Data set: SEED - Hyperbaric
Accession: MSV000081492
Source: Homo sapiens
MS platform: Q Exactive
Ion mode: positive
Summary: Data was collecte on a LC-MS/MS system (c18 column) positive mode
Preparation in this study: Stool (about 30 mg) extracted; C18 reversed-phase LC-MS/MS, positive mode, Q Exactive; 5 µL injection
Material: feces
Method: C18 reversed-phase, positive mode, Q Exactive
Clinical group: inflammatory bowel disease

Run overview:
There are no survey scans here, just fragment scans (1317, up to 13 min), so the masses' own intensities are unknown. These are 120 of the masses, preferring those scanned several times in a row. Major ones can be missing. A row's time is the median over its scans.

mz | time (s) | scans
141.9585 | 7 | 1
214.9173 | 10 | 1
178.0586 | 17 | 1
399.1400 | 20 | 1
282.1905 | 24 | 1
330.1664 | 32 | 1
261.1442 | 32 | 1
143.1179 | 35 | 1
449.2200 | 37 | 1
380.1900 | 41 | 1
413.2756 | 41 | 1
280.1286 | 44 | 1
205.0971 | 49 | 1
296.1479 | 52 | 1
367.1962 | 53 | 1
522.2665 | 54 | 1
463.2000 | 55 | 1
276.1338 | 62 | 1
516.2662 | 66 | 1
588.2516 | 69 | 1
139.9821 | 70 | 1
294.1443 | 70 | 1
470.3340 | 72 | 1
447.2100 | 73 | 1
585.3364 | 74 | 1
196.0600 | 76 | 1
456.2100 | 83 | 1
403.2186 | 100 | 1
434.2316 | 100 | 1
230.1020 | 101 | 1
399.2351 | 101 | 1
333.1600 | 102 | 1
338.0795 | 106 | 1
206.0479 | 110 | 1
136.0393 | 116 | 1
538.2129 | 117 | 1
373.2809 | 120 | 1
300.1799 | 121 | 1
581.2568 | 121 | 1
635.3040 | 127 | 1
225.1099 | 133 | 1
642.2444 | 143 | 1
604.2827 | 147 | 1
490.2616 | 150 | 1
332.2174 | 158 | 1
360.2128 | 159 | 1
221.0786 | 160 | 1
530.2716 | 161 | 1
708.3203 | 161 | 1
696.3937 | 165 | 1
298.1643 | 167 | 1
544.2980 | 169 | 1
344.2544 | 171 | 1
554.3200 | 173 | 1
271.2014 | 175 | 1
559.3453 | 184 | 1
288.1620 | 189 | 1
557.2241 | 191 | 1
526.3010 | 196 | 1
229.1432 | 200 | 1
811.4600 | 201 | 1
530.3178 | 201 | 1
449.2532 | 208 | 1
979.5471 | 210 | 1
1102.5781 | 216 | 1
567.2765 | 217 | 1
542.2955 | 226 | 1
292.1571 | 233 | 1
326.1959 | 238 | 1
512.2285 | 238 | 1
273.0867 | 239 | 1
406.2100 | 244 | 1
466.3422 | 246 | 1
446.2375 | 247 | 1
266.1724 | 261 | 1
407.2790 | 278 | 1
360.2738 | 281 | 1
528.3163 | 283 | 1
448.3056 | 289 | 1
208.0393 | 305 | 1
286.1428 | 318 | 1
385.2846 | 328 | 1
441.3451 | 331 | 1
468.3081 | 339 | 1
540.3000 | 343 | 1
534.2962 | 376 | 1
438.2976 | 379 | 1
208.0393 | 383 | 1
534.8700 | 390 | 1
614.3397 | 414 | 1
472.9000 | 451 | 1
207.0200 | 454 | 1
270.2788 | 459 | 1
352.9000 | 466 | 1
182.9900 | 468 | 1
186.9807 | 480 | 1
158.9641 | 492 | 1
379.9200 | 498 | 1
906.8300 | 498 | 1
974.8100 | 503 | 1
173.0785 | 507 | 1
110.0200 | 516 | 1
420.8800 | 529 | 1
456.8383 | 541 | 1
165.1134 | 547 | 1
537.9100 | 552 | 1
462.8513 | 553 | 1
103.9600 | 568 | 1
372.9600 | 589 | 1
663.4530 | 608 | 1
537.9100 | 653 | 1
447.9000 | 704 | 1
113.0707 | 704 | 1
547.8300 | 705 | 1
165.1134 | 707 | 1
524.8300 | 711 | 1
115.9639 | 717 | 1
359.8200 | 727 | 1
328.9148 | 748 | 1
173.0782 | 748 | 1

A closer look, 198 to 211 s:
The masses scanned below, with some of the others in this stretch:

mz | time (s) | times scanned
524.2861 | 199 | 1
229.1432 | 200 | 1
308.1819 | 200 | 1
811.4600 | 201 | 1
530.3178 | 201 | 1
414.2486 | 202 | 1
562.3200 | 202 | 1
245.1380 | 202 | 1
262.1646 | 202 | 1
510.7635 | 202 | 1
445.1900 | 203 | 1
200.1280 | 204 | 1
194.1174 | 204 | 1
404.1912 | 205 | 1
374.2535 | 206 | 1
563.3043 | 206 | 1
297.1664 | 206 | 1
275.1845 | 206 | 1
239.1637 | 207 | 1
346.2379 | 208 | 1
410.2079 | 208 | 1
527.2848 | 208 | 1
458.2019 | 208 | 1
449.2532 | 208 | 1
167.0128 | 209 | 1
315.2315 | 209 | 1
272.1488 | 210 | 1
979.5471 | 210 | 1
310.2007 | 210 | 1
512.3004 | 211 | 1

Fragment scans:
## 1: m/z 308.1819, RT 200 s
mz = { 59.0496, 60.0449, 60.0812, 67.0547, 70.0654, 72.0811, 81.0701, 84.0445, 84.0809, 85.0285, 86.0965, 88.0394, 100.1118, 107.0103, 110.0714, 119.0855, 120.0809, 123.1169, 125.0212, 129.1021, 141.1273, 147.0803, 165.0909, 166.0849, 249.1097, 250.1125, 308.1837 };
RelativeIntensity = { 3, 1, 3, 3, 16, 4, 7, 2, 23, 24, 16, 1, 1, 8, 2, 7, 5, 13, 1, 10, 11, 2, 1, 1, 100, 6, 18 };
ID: Mass differences fit C3H9N to 249.1097. Small ions: 141.1273 C9H17O+, 129.1021 C6H13N2O+, 123.1169 C9H15+, 86.0965 C5H12N+, 85.0285 C4H5O2+, 84.0809 C5H10N+, 81.0701 C6H9+, 70.0654 C4H8N+. Commonly read as 86.0965 (leucine or isoleucine immonium), 85.0285 (the acylcarnitine marker), 84.0809 (lysine or pipecolate immonium), though other structures fit. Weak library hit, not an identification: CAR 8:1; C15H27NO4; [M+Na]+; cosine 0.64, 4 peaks.

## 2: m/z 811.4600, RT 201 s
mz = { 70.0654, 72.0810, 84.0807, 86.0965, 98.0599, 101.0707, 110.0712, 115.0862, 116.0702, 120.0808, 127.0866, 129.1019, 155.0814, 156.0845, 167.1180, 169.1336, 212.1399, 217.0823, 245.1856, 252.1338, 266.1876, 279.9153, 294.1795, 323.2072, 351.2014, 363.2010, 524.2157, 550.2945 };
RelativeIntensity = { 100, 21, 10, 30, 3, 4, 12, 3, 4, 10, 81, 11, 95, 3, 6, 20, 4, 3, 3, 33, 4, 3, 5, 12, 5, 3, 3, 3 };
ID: Best ion formula, uncertain: C37H63N8O12+.
Assigned peaks:
70.0654: C4H8N+
72.0810: C4H10N+
84.0807: C5H10N+
86.0965: C5H12N+
101.0707: C4H9N2O+
110.0712: C5H8N3+
120.0808: C8H10N+
127.0866: C6H11N2O+
129.1019: C6H13N2O+
155.0814: C7H11N2O2+
167.1180: C9H15N2O+
169.1336: C9H17N2O+
252.1338: C12H18N3O3+

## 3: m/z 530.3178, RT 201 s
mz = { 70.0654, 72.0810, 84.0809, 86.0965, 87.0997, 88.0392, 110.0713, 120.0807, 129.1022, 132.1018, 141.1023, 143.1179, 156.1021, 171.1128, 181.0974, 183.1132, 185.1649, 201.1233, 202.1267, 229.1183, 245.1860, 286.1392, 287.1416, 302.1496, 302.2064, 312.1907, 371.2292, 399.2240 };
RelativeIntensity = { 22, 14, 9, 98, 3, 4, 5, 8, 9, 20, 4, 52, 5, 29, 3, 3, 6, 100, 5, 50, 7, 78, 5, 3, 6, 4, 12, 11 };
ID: Tentatively CCC(C)C(N)C(=O)NCC(=O)NC(CC(=O)O)C(=O)NC(CC(C)C)C(=O)NC(C(=O)O)C(C)CC or a related isomer (C24H43N5O8, [M+H]+).
Assigned peaks:
70.0654: C4H8N+
72.0810: C4H10N+
84.0809: C5H10N+
86.0965: C5H12N+
110.0713: C5H8N3+
120.0807: C8H10N+
129.1022: C6H13N2O+
132.1018: C6H14NO2+
141.1023: C7H13N2O+
143.1179: C7H15N2O+
156.1021: C8H14NO2+
171.1128: C8H15N2O2+
185.1649: C10H21N2O+
201.1233: C9H17N2O3+
229.1183: C10H17N2O4+
245.1860: C12H25N2O3+
286.1392: C12H20N3O5+
302.2064: C14H28N3O4+
371.2292: C17H31N4O5+
399.2240: C18H31N4O6+

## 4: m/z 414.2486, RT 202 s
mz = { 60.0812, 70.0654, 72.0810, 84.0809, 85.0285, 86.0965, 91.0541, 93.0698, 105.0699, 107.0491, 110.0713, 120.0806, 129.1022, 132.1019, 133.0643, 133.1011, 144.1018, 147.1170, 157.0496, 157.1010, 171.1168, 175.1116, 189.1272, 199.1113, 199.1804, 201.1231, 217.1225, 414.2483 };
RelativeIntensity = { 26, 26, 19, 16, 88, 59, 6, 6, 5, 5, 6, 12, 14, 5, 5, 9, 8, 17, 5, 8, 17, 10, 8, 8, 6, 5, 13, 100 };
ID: Tentatively the lipid CAR 14:3;O3 (C21H35NO7, [M+H]+).
Assigned peaks:
60.0812: C3H10N+
70.0654: C4H8N+
72.0810: C4H10N+
84.0809: C5H10N+
85.0285: C4H5O2+
86.0965: C5H12N+
91.0541: C7H7+
93.0698: C7H9+
105.0699: C8H9+
107.0491: C7H7O+
120.0806: C8H10N+
132.1019: C6H14NO2+
133.0643: C9H9O+
133.1011: C10H13+
144.1018: C7H14NO2+
147.1170: C11H15+
157.0496: C7H9O4+
157.1010: C12H13+
171.1168: C13H15+
175.1116: C12H15O+
189.1272: C13H17O+
199.1113: C14H15O+
217.1225: C14H17O2+
414.2483: C21H36NO7+ (precursor)

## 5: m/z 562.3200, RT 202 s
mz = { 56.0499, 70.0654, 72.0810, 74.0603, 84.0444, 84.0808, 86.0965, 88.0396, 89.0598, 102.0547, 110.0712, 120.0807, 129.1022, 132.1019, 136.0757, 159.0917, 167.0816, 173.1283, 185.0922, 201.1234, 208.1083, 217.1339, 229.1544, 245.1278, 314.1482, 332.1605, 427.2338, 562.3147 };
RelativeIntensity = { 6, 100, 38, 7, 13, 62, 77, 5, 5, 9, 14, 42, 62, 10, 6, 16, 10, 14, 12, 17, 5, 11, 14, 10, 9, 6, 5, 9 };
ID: Small ions: 173.1283 C8H17N2O2+, 167.0816 C8H11N2O2+, 159.0917 C10H11N2+, 136.0757 C8H10NO+, 132.1019 C6H14NO2+, 129.1022 C6H13N2O+, 120.0807 C8H10N+, 110.0712 C5H8N3+, 102.0547 C4H8NO2+, 89.0598 C4H9O2+, 88.0396 C3H6NO2+, 86.0965 C5H12N+, 84.0808 C5H10N+, 84.0444 C4H6NO+, 74.0603 C3H8NO+, 72.0810 C4H10N+, 70.0654 C4H8N+, 56.0499 C3H6N+. Commonly read as 159.0917 (tryptophan immonium), 120.0807 (phenylalanine immonium), 86.0965 (leucine or isoleucine immonium), though other structures fit.

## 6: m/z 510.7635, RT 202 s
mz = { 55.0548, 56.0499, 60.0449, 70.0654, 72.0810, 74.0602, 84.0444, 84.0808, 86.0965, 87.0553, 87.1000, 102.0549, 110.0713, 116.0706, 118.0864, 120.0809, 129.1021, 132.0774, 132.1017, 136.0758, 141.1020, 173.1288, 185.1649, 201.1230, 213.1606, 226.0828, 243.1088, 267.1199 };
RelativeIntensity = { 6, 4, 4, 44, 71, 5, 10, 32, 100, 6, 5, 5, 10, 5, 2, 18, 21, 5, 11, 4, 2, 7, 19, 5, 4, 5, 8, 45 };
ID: Small ions: 173.1288 C8H17N2O2+, 132.1017 C6H14NO2+, 129.1021 C6H13N2O+, 120.0809 C8H10N+, 110.0713 C5H8N3+, 102.0549 C4H8NO2+, 87.0553 C3H7N2O+, 86.0965 C5H12N+, 84.0808 C5H10N+, 84.0444 C4H6NO+, 74.0602 C3H8NO+, 72.0810 C4H10N+, 70.0654 C4H8N+, 55.0548 C4H7+. Commonly read as 120.0809 (phenylalanine immonium), 86.0965 (leucine or isoleucine immonium), 84.0808 (lysine or pipecolate immonium), though other structures fit.

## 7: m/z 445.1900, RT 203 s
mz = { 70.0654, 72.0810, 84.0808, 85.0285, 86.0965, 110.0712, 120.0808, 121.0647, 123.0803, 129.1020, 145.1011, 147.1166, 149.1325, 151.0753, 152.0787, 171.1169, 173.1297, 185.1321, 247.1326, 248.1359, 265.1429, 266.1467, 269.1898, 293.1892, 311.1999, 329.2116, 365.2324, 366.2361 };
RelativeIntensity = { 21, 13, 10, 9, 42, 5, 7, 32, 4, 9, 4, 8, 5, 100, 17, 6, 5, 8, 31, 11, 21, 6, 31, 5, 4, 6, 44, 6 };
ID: Mass differences fit SO3 to 365.2324. Tentative formulas, best first: C22H29N4O4S+, score 0.62. The first would be C22H28N4O4S as [M+H]+. Under C22H29N4O4S+: assigned ions: 365.2324 C22H29N4O+, 269.1898 C19H25O+, 265.1429 C15H21O4+, 247.1326 C15H19O3+, 185.1321 C14H17+, 171.1169 C13H15+, 151.0753 C9H11O2+, 149.1325 C11H17+, 147.1166 C11H15+, 129.1020 C6H13N2O+, 123.0803 C8H11O+, 121.0647 C8H9O+, 120.0808 C8H10N+, 110.0712 C5H8N3+, 86.0965 C5H12N+, 85.0285 C4H5O2+, 84.0808 C5H10N+, 72.0810 C4H10N+, 70.0654 C4H8N+.

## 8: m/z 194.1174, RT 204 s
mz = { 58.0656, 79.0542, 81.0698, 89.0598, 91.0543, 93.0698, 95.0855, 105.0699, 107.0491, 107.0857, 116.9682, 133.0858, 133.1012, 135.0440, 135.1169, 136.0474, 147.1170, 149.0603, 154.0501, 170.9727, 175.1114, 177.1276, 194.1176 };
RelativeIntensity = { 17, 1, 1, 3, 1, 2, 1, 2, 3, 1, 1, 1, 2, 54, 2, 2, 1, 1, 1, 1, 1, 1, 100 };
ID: Composition C11H16NO2+; not identified further.
Assigned peaks:
58.0656: C3H8N+
107.0491: C7H7O+ (loss of C4H9NO)
135.0440: C8H7O2+ (loss of C3H9N)
194.1176: C11H16NO2+ (precursor)

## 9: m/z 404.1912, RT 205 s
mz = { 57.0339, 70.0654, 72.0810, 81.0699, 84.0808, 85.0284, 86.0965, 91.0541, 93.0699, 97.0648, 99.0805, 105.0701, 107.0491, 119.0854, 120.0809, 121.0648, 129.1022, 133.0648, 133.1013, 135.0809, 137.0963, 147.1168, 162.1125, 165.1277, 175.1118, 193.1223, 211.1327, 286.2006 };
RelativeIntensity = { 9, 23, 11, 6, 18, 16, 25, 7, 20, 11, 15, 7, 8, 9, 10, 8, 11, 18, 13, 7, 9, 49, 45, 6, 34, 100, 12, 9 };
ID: Composition C18H30NO9+; not identified further.
Assigned peaks:
57.0339: C3H5O+
81.0699: C6H9+
85.0284: C4H5O2+
91.0541: C7H7+
93.0699: C7H9+
97.0648: C6H9O+
99.0805: C6H11O+
105.0701: C8H9+
107.0491: C7H7O+
119.0854: C9H11+
121.0648: C8H9O+
133.0648: C9H9O+
133.1013: C10H13+
135.0809: C9H11O+
137.0963: C9H13O+
147.1168: C11H15+
162.1125: C7H16NO3+
165.1277: C11H17O+
175.1118: C12H15O+
193.1223: C12H17O2+
211.1327: C12H19O3+
286.2006: C15H28NO4+

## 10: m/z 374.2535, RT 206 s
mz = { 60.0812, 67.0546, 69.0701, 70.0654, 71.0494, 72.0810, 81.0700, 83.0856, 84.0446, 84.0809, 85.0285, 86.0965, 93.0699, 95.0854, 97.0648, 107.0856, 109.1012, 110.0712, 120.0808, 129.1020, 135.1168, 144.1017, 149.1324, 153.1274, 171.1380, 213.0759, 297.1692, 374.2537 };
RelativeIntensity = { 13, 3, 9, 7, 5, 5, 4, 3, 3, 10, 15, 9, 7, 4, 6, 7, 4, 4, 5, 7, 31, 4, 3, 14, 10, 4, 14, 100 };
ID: acylcarnitine; CAR 12:1;O2; C19H35NO6; [M+H]+. Only the carbons, unsaturation and extra oxygens of the chain are known.
Assigned peaks:
60.0812: C3H10N+
67.0546: C5H7+
69.0701: C5H9+
70.0654: C4H8N+
71.0494: C4H7O+
72.0810: C4H10N+
81.0700: C6H9+
83.0856: C6H11+
84.0446: C4H6NO+
84.0809: C5H10N+
85.0285: C4H5O2+
86.0965: C5H12N+
93.0699: C7H9+
95.0854: C7H11+
97.0648: C6H9O+
107.0856: C8H11+
109.1012: C8H13+
120.0808: C8H10N+
135.1168: C10H15+
144.1017: C7H14NO2+
149.1324: C11H17+
153.1274: C10H17O+
171.1380: C10H19O2+
297.1692: C16H25O5+
374.2537: C19H36NO6+ (precursor)

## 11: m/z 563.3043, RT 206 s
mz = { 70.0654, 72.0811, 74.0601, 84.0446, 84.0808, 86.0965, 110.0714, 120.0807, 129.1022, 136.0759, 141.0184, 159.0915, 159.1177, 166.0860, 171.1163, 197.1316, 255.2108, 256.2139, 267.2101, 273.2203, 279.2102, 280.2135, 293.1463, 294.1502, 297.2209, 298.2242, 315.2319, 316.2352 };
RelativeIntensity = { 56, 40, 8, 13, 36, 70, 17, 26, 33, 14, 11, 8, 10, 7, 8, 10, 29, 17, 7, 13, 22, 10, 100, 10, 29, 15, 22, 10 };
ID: Small ions: 171.1163 C13H15+, 159.0915 C10H11N2+, 141.0184 C6H5O4+, 136.0759 C8H10NO+, 129.1022 C6H13N2O+, 120.0807 C8H10N+, 110.0714 C5H8N3+, 86.0965 C5H12N+, 84.0808 C5H10N+, 84.0446 C4H6NO+, 74.0601 C3H8NO+, 72.0811 C4H10N+, 70.0654 C4H8N+. Commonly read as 120.0807 (phenylalanine immonium), 110.0714 (histidine immonium), 86.0965 (leucine or isoleucine immonium), though other structures fit.

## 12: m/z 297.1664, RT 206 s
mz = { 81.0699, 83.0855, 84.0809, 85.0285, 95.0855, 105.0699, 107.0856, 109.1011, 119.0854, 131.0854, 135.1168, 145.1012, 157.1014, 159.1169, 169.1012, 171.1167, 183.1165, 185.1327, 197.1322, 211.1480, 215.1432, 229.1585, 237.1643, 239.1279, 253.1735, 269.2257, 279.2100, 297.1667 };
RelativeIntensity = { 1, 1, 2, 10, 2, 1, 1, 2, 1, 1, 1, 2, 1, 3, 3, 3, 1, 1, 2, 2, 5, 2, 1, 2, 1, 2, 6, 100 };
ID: Small ions: 171.1167 C13H15+, 169.1012 C13H13+, 159.1169 C12H15+, 157.1014 C12H13+, 145.1012 C11H13+, 135.1168 C10H15+, 131.0854 C10H11+, 119.0854 C9H11+, 109.1011 C8H13+, 107.0856 C8H11+, 105.0699 C8H9+, 95.0855 C7H11+, 85.0285 C4H5O2+, 84.0809 C5H10N+, 83.0855 C6H11+, 81.0699 C6H9+.

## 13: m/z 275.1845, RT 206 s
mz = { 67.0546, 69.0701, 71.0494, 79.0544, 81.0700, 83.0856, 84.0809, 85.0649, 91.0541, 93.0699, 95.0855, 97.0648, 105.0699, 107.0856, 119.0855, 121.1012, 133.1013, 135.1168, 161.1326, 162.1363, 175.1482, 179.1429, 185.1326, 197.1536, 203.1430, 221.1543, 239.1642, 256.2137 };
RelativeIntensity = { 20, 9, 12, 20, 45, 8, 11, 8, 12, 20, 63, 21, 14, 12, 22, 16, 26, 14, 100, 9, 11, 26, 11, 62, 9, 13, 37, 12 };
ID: Mass differences fit 2 H2O to 239.1642. Small ions: 161.1326 C12H17+, 135.1168 C10H15+, 133.1013 C10H13+, 121.1012 C9H13+, 119.0855 C9H11+, 107.0856 C8H11+, 105.0699 C8H9+, 97.0648 C6H9O+, 95.0855 C7H11+, 93.0699 C7H9+, 91.0541 C7H7+, 85.0649 C5H9O+, 84.0809 C5H10N+, 83.0856 C6H11+, 81.0700 C6H9+, 79.0544 C6H7+, 71.0494 C4H7O+, 69.0701 C5H9+, 67.0546 C5H7+.

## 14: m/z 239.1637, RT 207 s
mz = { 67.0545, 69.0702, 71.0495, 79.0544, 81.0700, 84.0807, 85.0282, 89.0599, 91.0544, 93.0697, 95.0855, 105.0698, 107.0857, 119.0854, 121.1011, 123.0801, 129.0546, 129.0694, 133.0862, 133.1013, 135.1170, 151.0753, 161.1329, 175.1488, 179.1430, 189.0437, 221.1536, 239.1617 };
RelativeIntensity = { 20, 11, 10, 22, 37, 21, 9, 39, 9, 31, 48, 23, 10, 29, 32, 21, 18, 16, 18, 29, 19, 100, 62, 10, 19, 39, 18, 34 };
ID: Level 4: C14H23O3+.
Assigned peaks:
67.0545: C5H7+
69.0702: C5H9+
71.0495: C4H7O+
79.0544: C6H7+
81.0700: C6H9+
85.0282: C4H5O2+
91.0544: C7H7+
93.0697: C7H9+
95.0855: C7H11+
105.0698: C8H9+
107.0857: C8H11+
119.0854: C9H11+
121.1011: C9H13+
123.0801: C8H11O+
129.0546: C6H9O3+
129.0694: C10H9+
133.1013: C10H13+
135.1170: C10H15+
151.0753: C9H11O2+ (loss of C5H12O)
161.1329: C12H17+ (loss of C2H6O3)
175.1488: C13H19+ (loss of CH2O2 + H2O)
179.1430: C12H19O+ (loss of C2H4O2)
221.1536: C14H21O2+ (loss of H2O)
239.1617: C14H23O3+ (precursor)

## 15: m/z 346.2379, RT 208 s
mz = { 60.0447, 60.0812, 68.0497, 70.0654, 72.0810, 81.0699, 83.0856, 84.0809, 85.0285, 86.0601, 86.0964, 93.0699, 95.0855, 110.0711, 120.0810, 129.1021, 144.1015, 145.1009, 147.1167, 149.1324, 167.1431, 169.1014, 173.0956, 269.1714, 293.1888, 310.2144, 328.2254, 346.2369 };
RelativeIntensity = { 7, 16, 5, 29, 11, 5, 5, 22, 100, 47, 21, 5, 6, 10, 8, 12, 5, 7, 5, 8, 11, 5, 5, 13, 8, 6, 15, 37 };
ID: Best ion formula, uncertain: C21H32NO3+.
Assigned peaks:
60.0447: C2H6NO+
60.0812: C3H10N+
68.0497: C4H6N+
70.0654: C4H8N+
72.0810: C4H10N+
81.0699: C6H9+
83.0856: C6H11+
84.0809: C5H10N+
85.0285: C4H5O2+
86.0601: C4H8NO+
86.0964: C5H12N+
93.0699: C7H9+
95.0855: C7H11+
120.0810: C8H10N+
144.1015: C7H14NO2+
145.1009: C11H13+
147.1167: C11H15+
149.1324: C11H17+
167.1431: C11H19O+
169.1014: C13H13+
173.0956: C12H13O+
346.2369: C21H32NO3+ (precursor)

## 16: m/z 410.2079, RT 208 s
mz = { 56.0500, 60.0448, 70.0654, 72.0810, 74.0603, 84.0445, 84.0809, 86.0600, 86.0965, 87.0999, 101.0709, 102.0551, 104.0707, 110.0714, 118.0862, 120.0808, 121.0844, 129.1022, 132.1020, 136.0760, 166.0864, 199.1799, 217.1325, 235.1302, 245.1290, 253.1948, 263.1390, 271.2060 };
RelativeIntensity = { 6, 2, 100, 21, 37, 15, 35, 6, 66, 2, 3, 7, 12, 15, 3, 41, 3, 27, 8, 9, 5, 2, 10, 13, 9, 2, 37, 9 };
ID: Small ions: 136.0760 C8H10NO+, 132.1020 C6H14NO2+, 129.1022 C6H13N2O+, 120.0808 C8H10N+, 110.0714 C5H8N3+, 104.0707 C4H10NO2+, 102.0551 C4H8NO2+, 86.0965 C5H12N+, 86.0600 C4H8NO+, 84.0809 C5H10N+, 84.0445 C4H6NO+, 74.0603 C3H8NO+, 72.0810 C4H10N+, 70.0654 C4H8N+, 56.0500 C3H6N+. Commonly read as 120.0808 (phenylalanine immonium), 110.0714 (histidine immonium), 86.0965 (leucine or isoleucine immonium), though other structures fit. Tentative formulas, best first: C23H28N3O4+, score 0.25.

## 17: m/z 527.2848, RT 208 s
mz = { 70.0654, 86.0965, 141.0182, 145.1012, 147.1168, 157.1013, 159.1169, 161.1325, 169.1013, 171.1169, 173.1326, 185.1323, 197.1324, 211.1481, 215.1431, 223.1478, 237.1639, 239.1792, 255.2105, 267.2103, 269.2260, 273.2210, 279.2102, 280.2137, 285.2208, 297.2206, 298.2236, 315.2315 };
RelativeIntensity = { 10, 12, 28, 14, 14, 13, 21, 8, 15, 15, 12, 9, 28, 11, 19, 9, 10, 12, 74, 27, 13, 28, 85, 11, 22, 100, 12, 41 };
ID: Small ions: 173.1326 C13H17+, 171.1169 C13H15+, 169.1013 C13H13+, 161.1325 C12H17+, 159.1169 C12H15+, 157.1013 C12H13+, 147.1168 C11H15+, 145.1012 C11H13+, 141.0182 C6H5O4+, 86.0965 C5H12N+, 70.0654 C4H8N+.

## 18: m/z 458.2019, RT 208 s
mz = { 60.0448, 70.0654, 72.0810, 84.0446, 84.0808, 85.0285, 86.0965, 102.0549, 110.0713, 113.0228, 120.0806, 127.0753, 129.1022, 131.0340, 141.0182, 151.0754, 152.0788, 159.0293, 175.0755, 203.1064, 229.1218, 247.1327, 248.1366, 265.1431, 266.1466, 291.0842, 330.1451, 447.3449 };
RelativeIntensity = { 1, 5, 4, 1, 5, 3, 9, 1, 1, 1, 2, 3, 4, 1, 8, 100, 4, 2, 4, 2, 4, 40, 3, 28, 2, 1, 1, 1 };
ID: C21H32NO10+; most likely C21H28O10 as [M+NH4]+. No structure assigned. Class: Organooxygen compounds.
Assigned peaks:
141.0182: C6H5O4+
151.0754: C9H11O2+
175.0755: C11H11O2+
247.1327: C15H19O3+
265.1431: C15H21O4+
Structure candidates for C21H28O10 [M+NH4]+, most likely first:
gamma-CEHC glucuronide, Cc1c(OC2OC(C(=O)O)C(O)C(O)C2O)cc2c(c1C)OC(C)(CCC(=O)O)CC2: 0.45
something else: 0.55

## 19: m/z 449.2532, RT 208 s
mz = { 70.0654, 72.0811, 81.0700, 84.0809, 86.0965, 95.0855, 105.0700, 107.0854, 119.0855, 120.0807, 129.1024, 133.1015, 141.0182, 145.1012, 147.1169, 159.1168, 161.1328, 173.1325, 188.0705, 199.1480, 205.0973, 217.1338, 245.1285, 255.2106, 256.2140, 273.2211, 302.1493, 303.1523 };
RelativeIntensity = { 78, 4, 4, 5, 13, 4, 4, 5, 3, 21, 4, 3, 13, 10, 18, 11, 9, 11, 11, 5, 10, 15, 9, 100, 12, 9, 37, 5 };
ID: Small ions: 173.1325 C13H17+, 161.1328 C12H17+, 159.1168 C12H15+, 147.1169 C11H15+, 145.1012 C11H13+, 141.0182 C6H5O4+, 120.0807 C8H10N+, 107.0854 C8H11+, 86.0965 C5H12N+, 70.0654 C4H8N+. Commonly read as 120.0807 (phenylalanine immonium), 70.0654 (proline immonium), though other structures fit.

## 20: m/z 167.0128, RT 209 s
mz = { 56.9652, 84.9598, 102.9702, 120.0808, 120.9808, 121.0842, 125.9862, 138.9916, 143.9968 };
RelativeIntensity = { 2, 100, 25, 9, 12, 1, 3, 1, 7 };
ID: Likely inorganic or metal-containing ion.

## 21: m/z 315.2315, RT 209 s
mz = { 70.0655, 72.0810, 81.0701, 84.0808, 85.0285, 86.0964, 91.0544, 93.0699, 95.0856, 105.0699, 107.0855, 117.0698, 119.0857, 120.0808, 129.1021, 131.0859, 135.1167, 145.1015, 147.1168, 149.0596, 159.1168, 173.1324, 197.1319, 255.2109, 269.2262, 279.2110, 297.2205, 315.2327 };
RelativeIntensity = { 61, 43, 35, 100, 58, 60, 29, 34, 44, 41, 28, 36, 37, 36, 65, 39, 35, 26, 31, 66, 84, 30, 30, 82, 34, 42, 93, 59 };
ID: Mass differences fit H2O to 297.2205, 2 H2O to 279.2110, CH2O2 to 269.2262, C2H4O2 to 255.2109. Small ions: 173.1324 C13H17+, 159.1168 C12H15+, 147.1168 C11H15+, 145.1015 C11H13+, 135.1167 C10H15+, 131.0859 C10H11+, 119.0857 C9H11+, 117.0698 C9H9+, 107.0855 C8H11+, 105.0699 C8H9+, 95.0856 C7H11+, 93.0699 C7H9+, 91.0544 C7H7+, 86.0964 C5H12N+, 85.0285 C4H5O2+, 84.0808 C5H10N+, 81.0701 C6H9+, 72.0810 C4H10N+, 70.0655 C4H8N+. Commonly read as 91.0544 (benzyl or tropylium), 86.0964 (leucine or isoleucine immonium), 84.0808 (lysine or pipecolate immonium), though other structures fit.

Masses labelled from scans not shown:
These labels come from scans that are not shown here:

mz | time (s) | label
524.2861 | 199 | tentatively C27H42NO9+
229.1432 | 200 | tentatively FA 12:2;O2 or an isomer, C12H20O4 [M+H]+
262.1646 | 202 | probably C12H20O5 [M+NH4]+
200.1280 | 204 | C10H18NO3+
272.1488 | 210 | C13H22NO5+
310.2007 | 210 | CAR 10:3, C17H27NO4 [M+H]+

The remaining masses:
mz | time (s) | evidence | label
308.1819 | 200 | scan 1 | unknown
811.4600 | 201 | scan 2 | tentatively C37H63N8O12+
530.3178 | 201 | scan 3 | tentatively CCC(C)C(N)C(=O)NCC(=O)NC(CC(=O)O)C(=O)NC(CC(C)C)C(=O)NC(C(=O)O)C(C)CC or an isomer, C24H43N5O8 [M+H]+
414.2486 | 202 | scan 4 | tentatively CAR 14:3;O3, C21H35NO7 [M+H]+
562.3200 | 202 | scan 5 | unknown
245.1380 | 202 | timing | probably [M+H]+ of the molecule that gives 262.1646 (C12H20O5)
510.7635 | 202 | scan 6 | unknown
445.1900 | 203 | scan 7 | unknown
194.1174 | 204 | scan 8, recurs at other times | C11H16NO2+ (perhaps background, or a peak's tail)
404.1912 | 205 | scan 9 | C18H30NO9+
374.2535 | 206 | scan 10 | CAR 12:1;O2, C19H35NO6 [M+H]+
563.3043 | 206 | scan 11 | unknown
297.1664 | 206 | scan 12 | unknown
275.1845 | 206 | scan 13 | unknown
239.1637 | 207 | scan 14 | C14H23O3+
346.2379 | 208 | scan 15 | tentatively C21H32NO3+
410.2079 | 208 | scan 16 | unknown
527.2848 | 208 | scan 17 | unknown
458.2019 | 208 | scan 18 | probably C21H28O10 [M+NH4]+
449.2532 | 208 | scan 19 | unknown
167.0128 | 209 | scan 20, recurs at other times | probably an inorganic or metal-containing ion (perhaps background, or a peak's tail)
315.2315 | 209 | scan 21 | unknown
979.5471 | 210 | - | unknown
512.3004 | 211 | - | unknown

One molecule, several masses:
- At 202 s, 2 masses probably come from one molecule, C12H20O5: 262.1646 [M+NH4]+ and 245.1380 [M+H]+.